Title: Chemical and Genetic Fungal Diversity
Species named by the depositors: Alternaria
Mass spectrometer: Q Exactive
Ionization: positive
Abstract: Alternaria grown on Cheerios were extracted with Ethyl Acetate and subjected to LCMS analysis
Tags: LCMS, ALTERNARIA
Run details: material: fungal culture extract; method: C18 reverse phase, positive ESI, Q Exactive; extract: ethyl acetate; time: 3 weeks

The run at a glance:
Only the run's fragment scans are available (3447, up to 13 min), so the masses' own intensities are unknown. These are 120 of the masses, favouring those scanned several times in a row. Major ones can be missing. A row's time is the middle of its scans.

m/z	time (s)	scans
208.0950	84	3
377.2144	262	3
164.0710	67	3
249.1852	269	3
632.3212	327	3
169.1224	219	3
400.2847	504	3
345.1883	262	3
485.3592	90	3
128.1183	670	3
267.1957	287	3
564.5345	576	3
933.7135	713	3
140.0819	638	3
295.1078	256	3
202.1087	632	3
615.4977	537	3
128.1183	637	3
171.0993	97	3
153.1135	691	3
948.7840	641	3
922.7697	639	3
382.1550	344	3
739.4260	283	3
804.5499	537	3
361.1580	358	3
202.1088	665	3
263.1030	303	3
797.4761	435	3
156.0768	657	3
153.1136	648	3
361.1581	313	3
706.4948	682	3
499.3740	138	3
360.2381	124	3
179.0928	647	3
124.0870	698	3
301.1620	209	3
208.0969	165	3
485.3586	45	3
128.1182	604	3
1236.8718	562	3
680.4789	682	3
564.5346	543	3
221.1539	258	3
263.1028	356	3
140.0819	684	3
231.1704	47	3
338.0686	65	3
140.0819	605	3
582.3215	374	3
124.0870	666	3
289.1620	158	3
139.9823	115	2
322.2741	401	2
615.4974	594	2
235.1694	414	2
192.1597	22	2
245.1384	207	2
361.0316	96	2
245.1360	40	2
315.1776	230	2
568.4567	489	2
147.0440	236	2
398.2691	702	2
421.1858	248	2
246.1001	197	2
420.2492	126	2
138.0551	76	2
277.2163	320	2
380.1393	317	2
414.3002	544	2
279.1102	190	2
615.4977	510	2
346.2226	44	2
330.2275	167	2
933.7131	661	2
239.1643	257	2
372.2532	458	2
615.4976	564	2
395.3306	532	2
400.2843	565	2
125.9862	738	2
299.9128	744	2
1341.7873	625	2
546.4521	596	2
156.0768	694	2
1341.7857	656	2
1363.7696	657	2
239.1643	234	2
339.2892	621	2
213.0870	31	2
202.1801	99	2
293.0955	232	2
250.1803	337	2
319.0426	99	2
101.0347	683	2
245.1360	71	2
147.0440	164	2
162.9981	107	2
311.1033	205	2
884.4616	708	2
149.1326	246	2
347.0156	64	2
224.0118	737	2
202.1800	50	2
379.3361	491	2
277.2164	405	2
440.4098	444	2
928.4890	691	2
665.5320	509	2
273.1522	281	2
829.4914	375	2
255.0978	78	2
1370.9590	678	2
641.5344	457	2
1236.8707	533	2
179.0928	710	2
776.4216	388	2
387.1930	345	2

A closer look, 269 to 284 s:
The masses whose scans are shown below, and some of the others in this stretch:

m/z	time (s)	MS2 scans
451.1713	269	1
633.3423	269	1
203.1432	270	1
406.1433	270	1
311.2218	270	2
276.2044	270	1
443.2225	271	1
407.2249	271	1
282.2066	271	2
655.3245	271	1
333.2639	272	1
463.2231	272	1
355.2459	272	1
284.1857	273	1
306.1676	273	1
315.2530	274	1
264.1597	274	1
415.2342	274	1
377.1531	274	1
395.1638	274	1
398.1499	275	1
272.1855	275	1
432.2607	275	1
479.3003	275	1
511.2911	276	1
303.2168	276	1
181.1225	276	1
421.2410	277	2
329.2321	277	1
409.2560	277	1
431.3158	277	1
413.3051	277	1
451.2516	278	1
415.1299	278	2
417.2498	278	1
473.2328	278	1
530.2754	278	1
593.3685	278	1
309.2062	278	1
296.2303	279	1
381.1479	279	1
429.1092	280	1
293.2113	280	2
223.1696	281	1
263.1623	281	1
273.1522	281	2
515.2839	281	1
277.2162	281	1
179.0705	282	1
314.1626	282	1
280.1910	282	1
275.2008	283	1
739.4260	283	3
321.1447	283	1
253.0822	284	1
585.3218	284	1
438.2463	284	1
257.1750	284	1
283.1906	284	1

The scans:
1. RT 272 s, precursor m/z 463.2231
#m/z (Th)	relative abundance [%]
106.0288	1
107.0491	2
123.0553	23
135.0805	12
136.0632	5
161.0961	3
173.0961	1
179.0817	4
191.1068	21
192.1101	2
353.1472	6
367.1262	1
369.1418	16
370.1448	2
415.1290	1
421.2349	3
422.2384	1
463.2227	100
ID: Likely formula C27H31N2O5 ([M]+, ion C27H31N2O5+). Likely class: Benzene and substituted derivatives.
Peak assignments:
  106.0288 C6H4NO+
  107.0491 C7H7O+
  123.0553 C6H7N2O+
  135.0805 C9H11O+
  136.0632 C7H8N2O+•
  161.0961 C11H13O+
  173.0961 C12H13O+
  179.0817 C9H11N2O2+
  191.1068 C12H15O2+
  463.2227 C27H31N2O5+ precursor
Possible structures for C27H31N2O5 [M]+ (probability):
  13% CC(C)(c1ccc(OCC(O)C[n+]2cccc(C(N)=O)c2)cc1)c1ccc(OCC2CO2)cc1 (in silico)
  87% other

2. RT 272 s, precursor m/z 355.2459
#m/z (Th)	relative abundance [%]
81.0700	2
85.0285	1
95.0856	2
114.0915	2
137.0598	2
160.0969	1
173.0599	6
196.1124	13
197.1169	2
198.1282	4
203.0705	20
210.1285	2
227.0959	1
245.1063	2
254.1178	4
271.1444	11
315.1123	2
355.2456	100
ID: Best ion formula, uncertain: C18H36NaO5+. This ion alone may not settle the call.

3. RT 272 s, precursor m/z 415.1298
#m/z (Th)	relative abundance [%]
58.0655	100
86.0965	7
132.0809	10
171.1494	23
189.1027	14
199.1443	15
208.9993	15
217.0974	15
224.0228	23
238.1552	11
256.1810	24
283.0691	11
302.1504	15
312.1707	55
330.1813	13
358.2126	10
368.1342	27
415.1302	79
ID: Best ion formula, uncertain: C19H24N2NaO5S+. This ion alone may not settle the call.
Peak assignments:
  58.0655 C3H8N+
  86.0965 C5H12N+
  132.0809 C9H10N+
  171.1494 C9H19N2O+
  189.1027 C11H13N2O+
  199.1443 C10H19N2O2+
  208.9993 C6H6N2NaO3S+
  283.0691 C13H12N2NaO4+
  302.1504 C18H22O4+•
  368.1342 C18H21N2NaO5+•
  415.1302 C19H24N2NaO5S+ precursor

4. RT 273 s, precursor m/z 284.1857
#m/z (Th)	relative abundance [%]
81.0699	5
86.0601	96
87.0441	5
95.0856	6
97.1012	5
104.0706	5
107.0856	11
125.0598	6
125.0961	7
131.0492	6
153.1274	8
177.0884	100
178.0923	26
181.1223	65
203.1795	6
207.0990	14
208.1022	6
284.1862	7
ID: Best ion formula, uncertain: C15H26NO4+.
Peak assignments:
  81.0699 C6H9+
  86.0601 C4H8NO+
  87.0441 C4H7O2+
  95.0856 C7H11+
  97.1012 C7H13+
  104.0706 C4H10NO2+
  107.0856 C8H11+
  125.0598 C7H9O2+
  125.0961 C8H13O+
  131.0492 C9H7O+
  153.1274 C10H17O+
  181.1223 C11H17O2+
  284.1862 C15H26NO4+ precursor

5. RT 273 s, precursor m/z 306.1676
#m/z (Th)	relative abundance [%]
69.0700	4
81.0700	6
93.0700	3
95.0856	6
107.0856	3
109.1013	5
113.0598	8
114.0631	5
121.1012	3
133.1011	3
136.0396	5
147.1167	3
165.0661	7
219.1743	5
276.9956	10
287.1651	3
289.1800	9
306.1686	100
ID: Best ion formula, uncertain: C15H25NNaO4+. This ion alone may not settle the call.
Peak assignments:
  69.0700 C5H9+
  81.0700 C6H9+
  93.0700 C7H9+
  95.0856 C7H11+
  107.0856 C8H11+
  109.1013 C8H13+
  113.0598 C6H9O2+
  121.1012 C9H13+
  133.1011 C10H13+
  136.0396 C7H6NO2+
  147.1167 C11H15+
  219.1743 C15H23O+ (loss of H2NNaO3)
  306.1686 C15H25NNaO4+ precursor

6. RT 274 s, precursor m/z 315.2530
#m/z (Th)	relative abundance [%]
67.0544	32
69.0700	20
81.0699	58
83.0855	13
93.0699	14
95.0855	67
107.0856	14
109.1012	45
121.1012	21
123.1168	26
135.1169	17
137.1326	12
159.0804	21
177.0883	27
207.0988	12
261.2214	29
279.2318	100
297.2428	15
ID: Likely formula C18H34O4 ([M+H]+, ion C18H35O4+).
Peak assignments:
  67.0544 C5H7+
  69.0700 C5H9+
  81.0699 C6H9+
  83.0855 C6H11+
  93.0699 C7H9+
  95.0855 C7H11+
  107.0856 C8H11+
  109.1012 C8H13+
  121.1012 C9H13+
  123.1168 C9H15+
  135.1169 C10H15+
  137.1326 C10H17+
  261.2214 C18H29O+ (loss of 3 H2O)
  279.2318 C18H31O2+ (loss of 2 H2O)
  297.2428 C18H33O3+ (loss of H2O)
Possible structures for C18H34O4 [M+H]+ (probability):
  10% 18-hydroxy-(9,10)-epoxy-octadecanoate, O=C(O)CCCCCCCC1OC1CCCCCCCCO
  90% other

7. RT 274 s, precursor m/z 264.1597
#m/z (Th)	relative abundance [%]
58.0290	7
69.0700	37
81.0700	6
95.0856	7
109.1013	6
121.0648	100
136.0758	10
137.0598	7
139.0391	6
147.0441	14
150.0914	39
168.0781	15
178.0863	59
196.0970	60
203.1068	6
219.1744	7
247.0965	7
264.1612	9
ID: Likely formula C15H21NO3 ([M+H]+, ion C15H22NO3+).
Peak assignments:
  58.0290 C2H4NO+
  69.0700 C5H9+
  81.0700 C6H9+
  95.0856 C7H11+
  109.1013 C8H13+
  121.0648 C8H9O+
  136.0758 C8H10NO+
  137.0598 C8H9O2+
  139.0391 C7H7O3+
  147.0441 C9H7O2+
  150.0914 C9H12NO+
  168.0781 C9H12O3+•
  178.0863 C10H12NO2+ (loss of C5H10O)
  196.0970 C10H14NO3+ (loss of C5H8)
  203.1068 C13H15O2+ (loss of C2H7NO)
  264.1612 C15H22NO3+ precursor
Possible structures for C15H21NO3 [M+H]+ (probability):
  19% CNC(=O)C(O)Cc1ccc(OCC=C(C)C)cc1 (in silico)
  81% other

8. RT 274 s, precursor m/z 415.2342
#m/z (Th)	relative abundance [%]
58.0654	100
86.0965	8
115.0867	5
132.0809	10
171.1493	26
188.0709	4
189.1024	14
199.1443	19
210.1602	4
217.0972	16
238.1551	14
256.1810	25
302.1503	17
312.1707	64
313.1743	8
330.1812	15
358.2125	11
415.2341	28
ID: [M+H]+ of Tentoxin (C22H30N4O4); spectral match. O=C1CNC(=O)C(=Cc2ccccc2)N(C)C(=O)C(CC(C)C)NC(=O)C(C)N1C Isomers are not excluded. Belongs to Organic acids and derivatives > Carboxylic acids and derivatives.
Peak assignments:
  58.0654 C3H8N+
  86.0965 C5H12N+
  115.0867 C5H11N2O+
  132.0809 C9H10N+
  171.1493 C9H19N2O+
  188.0709 C11H10NO2+
  189.1024 C11H13N2O+
  199.1443 C10H19N2O2+
  210.1602 C11H20N3O+
  217.0972 C12H13N2O2+
  238.1551 C12H20N3O2+
  256.1810 C16H22N3+
  302.1503 C16H20N3O3+
  312.1707 C18H22N3O2+
  330.1812 C18H24N3O3+ (loss of C4H7NO)
  358.2125 C20H28N3O3+ (loss of C2H3NO)
  415.2341 C22H31N4O4+ precursor

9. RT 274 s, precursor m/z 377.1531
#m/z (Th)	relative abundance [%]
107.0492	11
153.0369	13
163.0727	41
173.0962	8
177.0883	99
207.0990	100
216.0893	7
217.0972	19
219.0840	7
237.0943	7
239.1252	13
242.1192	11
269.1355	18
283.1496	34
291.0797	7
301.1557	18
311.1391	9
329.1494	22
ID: Precursor loses CH4S to 329.1494. Low-mass fragments fit 107.0492 C7H7O+.

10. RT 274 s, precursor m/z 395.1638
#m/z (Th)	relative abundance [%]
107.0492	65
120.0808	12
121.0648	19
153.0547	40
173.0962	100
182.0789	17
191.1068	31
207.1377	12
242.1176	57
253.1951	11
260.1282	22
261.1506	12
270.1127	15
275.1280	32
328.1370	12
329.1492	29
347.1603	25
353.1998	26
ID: Precursor loses CH4S to 347.1603. Formula candidates: C19H27N2O5S+, score 0.58. Top candidate: [M+H]+ of C19H26N2O5S. Under C19H27N2O5S+: peaks explained: 347.1603 C18H23N2O5+, 329.1492 C18H21N2O4+, 275.1280 C16H19O4+, 270.1127 C16H16NO3+, 260.1282 C15H18NO3+, 242.1176 C15H16NO2+, 207.1377 C13H19O2+, 191.1068 C12H15O2+, 173.0962 C12H13O+, 153.0547 C8H9O3+, 121.0648 C8H9O+, 120.0808 C8H10N+, 107.0492 C7H7O+.

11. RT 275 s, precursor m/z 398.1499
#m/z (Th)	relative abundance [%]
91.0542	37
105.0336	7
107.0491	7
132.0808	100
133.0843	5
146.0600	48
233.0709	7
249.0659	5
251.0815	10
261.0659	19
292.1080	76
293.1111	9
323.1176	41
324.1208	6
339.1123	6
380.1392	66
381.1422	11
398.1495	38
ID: Likely benzomalvin E, CN1C(=O)c2ccccc2-n2c(nc3ccccc3c2=O)C1C(O)c1ccccc1 (C24H19N3O3, [M+H]+). Likely class: Pyrimidodiazepines.
Peak assignments:
  91.0542 C7H7+ benzyl/tropylium
  105.0336 C7H5O+ benzoyl
  107.0491 C7H7O+ (*C(O)c1ccccc1)
  132.0808 C9H10N+
  146.0600 C9H8NO+
  233.0709 C15H9N2O+
  249.0659 C15H9N2O2+
  251.0815 C15H11N2O2+
  261.0659 C16H9N2O2+
  292.1080 C17H14N3O2+ (*C1c2nc3ccccc3c(=O)n2-c2ccccc2C(=O)N1C)
  323.1176 C22H15N2O+ (loss of C2H5NO2)
  339.1123 C22H15N2O2+ (loss of C2H5NO)
  380.1392 C24H18N3O2+ (loss of H2O)
  398.1495 C24H20N3O3+ precursor
Possible structures for C24H19N3O3 [M+H]+ (probability):
  72% benzomalvin E, CN1C(=O)c2ccccc2-n2c(nc3ccccc3c2=O)C1C(O)c1ccccc1
  28% other

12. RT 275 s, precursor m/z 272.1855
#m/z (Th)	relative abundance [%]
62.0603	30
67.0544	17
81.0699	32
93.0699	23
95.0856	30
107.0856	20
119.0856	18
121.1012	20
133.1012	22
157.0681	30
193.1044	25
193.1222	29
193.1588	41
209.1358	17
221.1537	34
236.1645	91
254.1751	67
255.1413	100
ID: Best ion formula, uncertain: C14H26NO4+.
Peak assignments:
  62.0603 C2H8NO+
  67.0544 C5H7+
  81.0699 C6H9+
  93.0699 C7H9+
  95.0856 C7H11+
  107.0856 C8H11+
  119.0856 C9H11+
  121.1012 C9H13+
  133.1012 C10H13+
  193.1222 C12H17O2+
  193.1588 C13H21O+ (loss of CH5NO3)
  236.1645 C14H22NO2+ (loss of 2 H2O)
  254.1751 C14H24NO3+ (loss of H2O)

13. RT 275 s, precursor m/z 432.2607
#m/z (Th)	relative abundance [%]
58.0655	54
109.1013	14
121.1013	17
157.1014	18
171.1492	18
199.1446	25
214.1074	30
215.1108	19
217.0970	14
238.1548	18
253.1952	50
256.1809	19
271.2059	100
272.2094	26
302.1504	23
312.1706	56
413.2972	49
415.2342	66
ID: Comes out with scan 8, and together they fit one molecule, C22H30N4O4, as [M+H]+ there and [M+NH4]+ here. [M+NH4]+ of C22H30N4O4; probably Tentoxin, CC(C)CC1NC(=O)C(C)N(C)C(=O)CNC(=O)C(=Cc2ccccc2)N(C)C1=O or a near isomer.
Peak assignments:
  58.0655 C3H8N+
  109.1013 C8H13+
  121.1013 C9H13+
  157.1014 C12H13+
  171.1492 C9H19N2O+
  199.1446 C10H19N2O2+
  214.1074 C10H16NO4+
  217.0970 C12H13N2O2+
  238.1548 C12H20N3O2+
  253.1952 C19H25+
  256.1809 C16H22N3+
  271.2059 C19H27O+
  302.1504 C16H20N3O3+
  312.1706 C18H22N3O2+
  415.2342 C22H31N4O4+ (loss of NH3)

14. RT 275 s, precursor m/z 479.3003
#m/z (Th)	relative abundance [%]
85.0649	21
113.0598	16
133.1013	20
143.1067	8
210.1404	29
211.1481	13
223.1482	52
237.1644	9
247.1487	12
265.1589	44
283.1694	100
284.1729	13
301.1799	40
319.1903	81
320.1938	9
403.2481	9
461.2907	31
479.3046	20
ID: Likely formula C27H42O7 ([M+H]+, ion C27H43O7+). Likely class: Steroids and steroid derivatives.
Peak assignments:
  85.0649 C5H9O+
  113.0598 C6H9O2+
  133.1013 C10H13+
  143.1067 C8H15O2+
  210.1404 C16H18+•
  211.1481 C16H19+
  223.1482 C17H19+
  237.1644 C18H21+
  247.1487 C19H19+
  301.1799 C19H25O3+
  319.1903 C19H27O4+
  403.2481 C24H35O5+ (loss of C3H8O2)
  461.2907 C27H41O6+ (loss of H2O)
  479.3046 C27H43O7+ precursor

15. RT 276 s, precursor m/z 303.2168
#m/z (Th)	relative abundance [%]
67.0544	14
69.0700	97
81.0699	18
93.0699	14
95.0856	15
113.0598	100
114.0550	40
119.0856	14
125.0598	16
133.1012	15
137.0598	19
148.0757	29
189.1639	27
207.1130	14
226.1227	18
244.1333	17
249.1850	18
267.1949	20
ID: Likely formula C16H30O5 ([M+H]+, ion C16H31O5+).
Peak assignments:
  67.0544 C5H7+
  69.0700 C5H9+
  81.0699 C6H9+
  93.0699 C7H9+
  95.0856 C7H11+
  113.0598 C6H9O2+
  119.0856 C9H11+
  125.0598 C7H9O2+
  133.1012 C10H13+
  137.0598 C8H9O2+
  189.1639 C14H21+
  249.1850 C16H25O2+ (loss of 3 H2O)
  267.1949 C16H27O3+ (loss of 2 H2O)

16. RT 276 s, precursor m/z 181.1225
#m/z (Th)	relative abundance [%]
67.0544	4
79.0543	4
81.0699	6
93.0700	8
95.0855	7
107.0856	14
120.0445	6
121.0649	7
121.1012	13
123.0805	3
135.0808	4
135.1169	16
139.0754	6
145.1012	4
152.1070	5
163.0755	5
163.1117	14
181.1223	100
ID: Likely Dihydroactinidiolide, CC1(C)CCCC2(C)OC(=O)C=C12 (C11H16O2, [M+H]+). Likely class: Benzofurans.
Peak assignments:
  67.0544 C5H7+
  79.0543 C6H7+
  81.0699 C6H9+
  93.0700 C7H9+ (loss of C4H8O2)
  95.0855 C7H11+ (loss of C4H6O2)
  107.0856 C8H11+ (loss of C3H6O2)
  121.0649 C8H9O+ (loss of C3H8O)
  121.1012 C9H13+ (loss of C2H4O2)
  123.0805 C8H11O+ (loss of C3H6O)
  135.0808 C9H11O+ (loss of C2H6O)
  135.1169 C10H15+ (loss of CH2O2)
  139.0754 C8H11O2+ (loss of C3H6)
  145.1012 C11H13+ (loss of 2 H2O)
  163.1117 C11H15O+ (loss of H2O)
  181.1223 C11H17O2+ precursor
Possible structures for C11H16O2 [M+H]+ (probability):
  79% Dihydroactinidiolide, CC1(C)CCCC2(C)OC(=O)C=C12
  21% other

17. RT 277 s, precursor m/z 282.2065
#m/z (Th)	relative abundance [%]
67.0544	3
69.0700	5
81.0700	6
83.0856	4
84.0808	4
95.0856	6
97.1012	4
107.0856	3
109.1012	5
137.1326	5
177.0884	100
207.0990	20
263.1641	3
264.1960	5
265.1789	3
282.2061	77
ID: Best ion formula, uncertain: C16H28NO3+. This ion alone may not settle the call. Some main peaks are unassigned, so the spectrum may be mixed.

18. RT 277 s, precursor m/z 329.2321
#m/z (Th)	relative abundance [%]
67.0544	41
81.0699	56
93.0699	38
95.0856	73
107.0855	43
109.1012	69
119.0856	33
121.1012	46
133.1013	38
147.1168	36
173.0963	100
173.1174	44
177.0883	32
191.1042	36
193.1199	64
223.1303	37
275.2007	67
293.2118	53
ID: Composition C18H33O5+; not identified further.
Peak assignments:
  67.0544 C5H7+
  81.0699 C6H9+
  93.0699 C7H9+
  95.0856 C7H11+
  107.0855 C8H11+
  109.1012 C8H13+
  119.0856 C9H11+
  121.1012 C9H13+
  133.1013 C10H13+
  147.1168 C11H15+
  173.0963 C12H13O+
  173.1174 C9H17O3+
  275.2007 C18H27O2+ (loss of 3 H2O)
  293.2118 C18H29O3+ (loss of 2 H2O)

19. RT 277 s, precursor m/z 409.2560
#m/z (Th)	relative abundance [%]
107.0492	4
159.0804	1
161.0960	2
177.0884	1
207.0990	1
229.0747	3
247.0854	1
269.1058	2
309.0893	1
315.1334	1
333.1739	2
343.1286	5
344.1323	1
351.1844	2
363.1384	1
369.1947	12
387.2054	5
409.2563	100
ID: Best ion formula, uncertain: C21H38NaO6+. This ion alone may not settle the call.

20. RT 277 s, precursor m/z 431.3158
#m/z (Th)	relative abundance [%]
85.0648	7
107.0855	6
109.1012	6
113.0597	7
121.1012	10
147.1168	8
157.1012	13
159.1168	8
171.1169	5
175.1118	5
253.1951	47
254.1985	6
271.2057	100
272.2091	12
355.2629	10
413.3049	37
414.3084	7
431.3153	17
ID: Composition C27H43O4+; not identified further. Likely class: Steroids and steroid derivatives.
Peak assignments:
  85.0648 C5H9O+
  107.0855 C8H11+
  109.1012 C8H13+
  113.0597 C6H9O2+
  121.1012 C9H13+
  147.1168 C11H15+
  157.1012 C12H13+
  159.1168 C12H15+
  171.1169 C13H15+
  175.1118 C12H15O+
  253.1951 C19H25+
  271.2057 C19H27O+
  355.2629 C24H35O2+ (loss of C3H8O2)
  413.3049 C27H41O3+ (loss of H2O)
  431.3153 C27H43O4+ precursor

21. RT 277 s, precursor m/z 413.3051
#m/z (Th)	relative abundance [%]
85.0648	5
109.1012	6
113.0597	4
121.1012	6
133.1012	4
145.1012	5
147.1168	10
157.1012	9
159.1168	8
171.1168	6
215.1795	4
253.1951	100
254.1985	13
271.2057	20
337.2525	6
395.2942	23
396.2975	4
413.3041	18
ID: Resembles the [M+H-H2O]+ spectrum of diosgenin (CC1CCC2(OC1)OC1CC3C4CC=C5CC(O)CCC5(C)C4CCC3(C)C1C2C, m/z 397.3101); the precursor differs by +O. That gives C27H41O3+. The formula is firmer than the structure.
Peak assignments:
  109.1012 C8H13+
  121.1012 C9H13+
  133.1012 C10H13+
  145.1012 C11H13+
  147.1168 C11H15+
  157.1012 C12H13+
  159.1168 C12H15+
  171.1168 C13H15+
  215.1795 C16H23+
  253.1951 C19H25+
  271.2057 C19H27O+
  395.2942 C27H39O2+ (loss of H2O)
  413.3041 C27H41O3+ precursor

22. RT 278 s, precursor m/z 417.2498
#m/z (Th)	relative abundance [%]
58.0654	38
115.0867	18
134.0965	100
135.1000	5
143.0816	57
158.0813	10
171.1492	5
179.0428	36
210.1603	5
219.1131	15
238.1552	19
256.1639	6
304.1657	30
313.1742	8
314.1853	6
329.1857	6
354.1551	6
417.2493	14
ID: Likely formula C22H32N4O4 ([M+H]+, ion C22H33N4O4+). Likely class: Carboxylic acids and derivatives.
Peak assignments:
  58.0654 C3H8N+
  115.0867 C5H11N2O+
  134.0965 C9H12N+
  143.0816 C6H11N2O2+
  158.0813 C7H12NO3+
  171.1492 C9H19N2O+
  210.1603 C11H20N3O+
  219.1131 C12H15N2O2+
  238.1552 C12H20N3O2+
  304.1657 C16H22N3O3+
  329.1857 C19H25N2O3+ (loss of C3H8N2O)
  417.2493 C22H33N4O4+ precursor
Possible structures for C22H32N4O4 [M+H]+ (probability):
  14% CC(C)CC1N=C(O)C(C)N(C)C(=O)CN=C(O)C(Cc2ccccc2)N(C)C1=O
  3% CC(C)CC1NC(=O)C(Cc2ccccc2)N(C)C(=O)CNC(=O)C(C)N(C)C1=O (in silico)
  83% other

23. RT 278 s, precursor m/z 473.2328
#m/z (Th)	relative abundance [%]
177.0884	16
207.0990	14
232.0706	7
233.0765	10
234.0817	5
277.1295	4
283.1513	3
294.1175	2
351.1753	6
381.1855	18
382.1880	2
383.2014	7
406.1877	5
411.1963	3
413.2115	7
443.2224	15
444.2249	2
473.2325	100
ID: Best ion formula, uncertain: C17H34N6NaO8+.
Peak assignments:
  294.1175 C10H17N5NaO4+
  381.1855 C14H26N6NaO5+ (loss of C3H8O3)
  383.2014 C14H28N6NaO5+ (loss of C3H6O3)
  411.1963 C15H28N6NaO6+ (loss of C2H6O2)
  413.2115 C15H30N6NaO6+ (loss of C2H4O2)
  443.2224 C16H32N6NaO7+ (loss of CH2O)
  473.2325 C17H34N6NaO8+ precursor

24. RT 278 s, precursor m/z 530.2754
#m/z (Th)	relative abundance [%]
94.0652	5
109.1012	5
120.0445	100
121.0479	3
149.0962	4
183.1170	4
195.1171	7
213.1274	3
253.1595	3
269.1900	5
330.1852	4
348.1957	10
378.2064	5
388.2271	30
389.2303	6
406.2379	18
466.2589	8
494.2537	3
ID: Likely formula C29H39NO8 ([M+H]+, ion C29H40NO8+).
Peak assignments:
  94.0652 C6H8N+
  109.1012 C8H13+
  120.0445 C7H6NO+
  195.1171 C15H15+
  269.1900 C19H25O+
  348.1957 C23H26NO2+
  378.2064 C24H28NO3+
  388.2271 C26H30NO2+
  406.2379 C26H32NO3+
  466.2589 C28H36NO5+ (loss of CH2O2 + H2O)

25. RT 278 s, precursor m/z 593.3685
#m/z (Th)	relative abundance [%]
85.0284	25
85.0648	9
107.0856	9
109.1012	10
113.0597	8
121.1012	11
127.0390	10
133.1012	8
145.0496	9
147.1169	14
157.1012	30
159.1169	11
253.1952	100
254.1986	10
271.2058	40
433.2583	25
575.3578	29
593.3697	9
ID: Composition C33H53O9+; not identified further. Likely class: Steroids and steroid derivatives.
Peak assignments:
  85.0284 C4H5O2+
  85.0648 C5H9O+
  107.0856 C8H11+
  109.1012 C8H13+
  113.0597 C6H9O2+
  121.1012 C9H13+
  127.0390 C6H7O3+
  133.1012 C10H13+
  145.0496 C6H9O4+
  147.1169 C11H15+
  157.1012 C12H13+
  159.1169 C12H15+
  253.1952 C19H25+
  271.2058 C19H27O+
  433.2583 C25H37O6+
  575.3578 C33H51O8+ (loss of H2O)
  593.3697 C33H53O9+ precursor

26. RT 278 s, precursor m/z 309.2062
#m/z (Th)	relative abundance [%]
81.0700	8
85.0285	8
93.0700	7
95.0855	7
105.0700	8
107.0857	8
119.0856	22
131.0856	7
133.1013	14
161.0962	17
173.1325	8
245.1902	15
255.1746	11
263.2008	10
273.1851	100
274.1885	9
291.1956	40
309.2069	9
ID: Composition C18H29O4+; not identified further.
Peak assignments:
  81.0700 C6H9+
  85.0285 C4H5O2+
  93.0700 C7H9+
  95.0855 C7H11+
  105.0700 C8H9+
  107.0857 C8H11+
  119.0856 C9H11+
  131.0856 C10H11+
  133.1013 C10H13+
  161.0962 C11H13O+
  173.1325 C13H17+
  245.1902 C17H25O+ (loss of CH2O2 + H2O)
  255.1746 C18H23O+ (loss of 3 H2O)
  263.2008 C17H27O2+ (loss of CH2O2)
  273.1851 C18H25O2+ (loss of 2 H2O)
  291.1956 C18H27O3+ (loss of H2O)
  309.2069 C18H29O4+ precursor

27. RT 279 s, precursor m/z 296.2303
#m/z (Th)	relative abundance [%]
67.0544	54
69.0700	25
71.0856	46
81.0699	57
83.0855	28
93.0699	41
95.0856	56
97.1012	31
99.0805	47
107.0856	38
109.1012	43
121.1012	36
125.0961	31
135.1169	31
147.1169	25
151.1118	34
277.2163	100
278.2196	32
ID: Tentatively the lipid FA 18:3;O (C18H30O3, [M+H]+). What was isolated is the M+1 isotope of that ion.

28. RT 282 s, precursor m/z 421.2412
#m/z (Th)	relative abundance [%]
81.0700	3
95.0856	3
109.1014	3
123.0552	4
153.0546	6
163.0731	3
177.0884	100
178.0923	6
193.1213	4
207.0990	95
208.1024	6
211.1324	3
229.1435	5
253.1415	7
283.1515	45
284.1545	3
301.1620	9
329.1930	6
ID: Likely COCOCN(COC)c1nc(N(COC)COC)nc(N(COC)COC)n1 (C16H32N6O7, [M+H]+). Likely class: Organonitrogen compounds.
Peak assignments:
  123.0552 C6H7N2O+
  153.0546 C8H9O3+
  177.0884 C7H9N6+
  207.0990 C8H11N6O+
  229.1435 C12H21O4+
  301.1620 C11H21N6O4+
  329.1930 C13H25N6O4+ (loss of C3H8O3)
Possible structures for C16H32N6O7 [M+H]+ (probability):
  74% COCOCN(COC)c1nc(N(COC)COC)nc(N(COC)COC)n1
  26% other

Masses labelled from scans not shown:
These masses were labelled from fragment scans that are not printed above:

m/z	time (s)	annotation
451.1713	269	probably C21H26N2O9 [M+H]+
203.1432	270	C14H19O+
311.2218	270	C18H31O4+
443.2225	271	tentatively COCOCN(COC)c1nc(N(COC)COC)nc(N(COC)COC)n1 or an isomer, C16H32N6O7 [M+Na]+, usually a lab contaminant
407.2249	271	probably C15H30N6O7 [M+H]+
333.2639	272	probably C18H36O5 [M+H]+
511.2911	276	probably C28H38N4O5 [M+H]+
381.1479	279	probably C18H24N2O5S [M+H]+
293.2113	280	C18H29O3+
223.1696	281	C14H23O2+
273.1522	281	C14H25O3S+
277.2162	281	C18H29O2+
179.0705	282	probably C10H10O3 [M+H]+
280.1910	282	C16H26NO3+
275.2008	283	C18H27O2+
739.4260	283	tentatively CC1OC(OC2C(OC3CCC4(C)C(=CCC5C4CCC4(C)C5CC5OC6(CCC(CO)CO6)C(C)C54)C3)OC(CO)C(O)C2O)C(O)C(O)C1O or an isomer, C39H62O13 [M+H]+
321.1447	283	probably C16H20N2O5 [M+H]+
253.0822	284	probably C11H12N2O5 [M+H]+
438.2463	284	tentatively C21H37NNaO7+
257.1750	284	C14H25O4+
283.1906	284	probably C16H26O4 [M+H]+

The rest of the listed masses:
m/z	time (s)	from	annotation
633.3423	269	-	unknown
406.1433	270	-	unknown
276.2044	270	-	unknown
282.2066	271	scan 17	tentatively C16H28NO3+ (the spectrum may be mixed)
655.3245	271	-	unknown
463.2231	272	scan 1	probably C27H31N2O5 [M]+
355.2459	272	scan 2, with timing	probably [M+Na]+ of the molecule that gives 333.2639 (C18H36O5)
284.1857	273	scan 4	tentatively C15H26NO4+
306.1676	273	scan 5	tentatively C15H25NNaO4+
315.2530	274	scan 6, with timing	probably [M+H-H2O]+ of the molecule that gives 333.2639 (C18H36O5)
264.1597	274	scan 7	probably C15H21NO3 [M+H]+
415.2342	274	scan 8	putatively Tentoxin or an isomer, C22H30N4O4 [M+H]+
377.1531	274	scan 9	unknown
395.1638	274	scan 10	unknown
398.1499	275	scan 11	likely benzomalvin E, C24H19N3O3 [M+H]+
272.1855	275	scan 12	tentatively C14H26NO4+
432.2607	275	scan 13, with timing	probably [M+NH4]+ of the molecule that gives 415.2342 (putatively Tentoxin or an isomer)
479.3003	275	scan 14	probably C27H42O7 [M+H]+
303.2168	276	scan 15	probably C16H30O5 [M+H]+
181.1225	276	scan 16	likely Dihydroactinidiolide, C11H16O2 [M+H]+
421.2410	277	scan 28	likely COCOCN(COC)c1nc(N(COC)COC)nc(N(COC)COC)n1, C16H32N6O7 [M+H]+, usually a lab contaminant
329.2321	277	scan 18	C18H33O5+
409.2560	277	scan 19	tentatively C21H38NaO6+
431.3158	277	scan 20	C27H43O4+
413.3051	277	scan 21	C27H41O3+
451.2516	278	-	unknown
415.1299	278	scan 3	tentatively C19H24N2NaO5S+
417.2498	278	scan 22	probably C22H32N4O4 [M+H]+
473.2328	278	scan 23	tentatively C17H34N6NaO8+
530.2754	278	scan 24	probably C29H39NO8 [M+H]+
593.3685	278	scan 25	C33H53O9+
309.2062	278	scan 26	C18H29O4+
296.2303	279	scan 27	perhaps an isotope peak of C18H31O3+
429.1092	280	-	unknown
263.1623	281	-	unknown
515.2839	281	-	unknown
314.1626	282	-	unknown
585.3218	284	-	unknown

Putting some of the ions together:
- At 272 s, 3 masses probably come from one molecule, C18H36O5: 333.2639 [M+H]+, 355.2459 [M+Na]+ and 315.2530 [M+H-H2O]+.
- At 274 s, 2 masses probably come from one molecule, putatively Tentoxin or an isomer (C22H30N4O4): 415.2342 [M+H]+ and 432.2607 [M+NH4]+.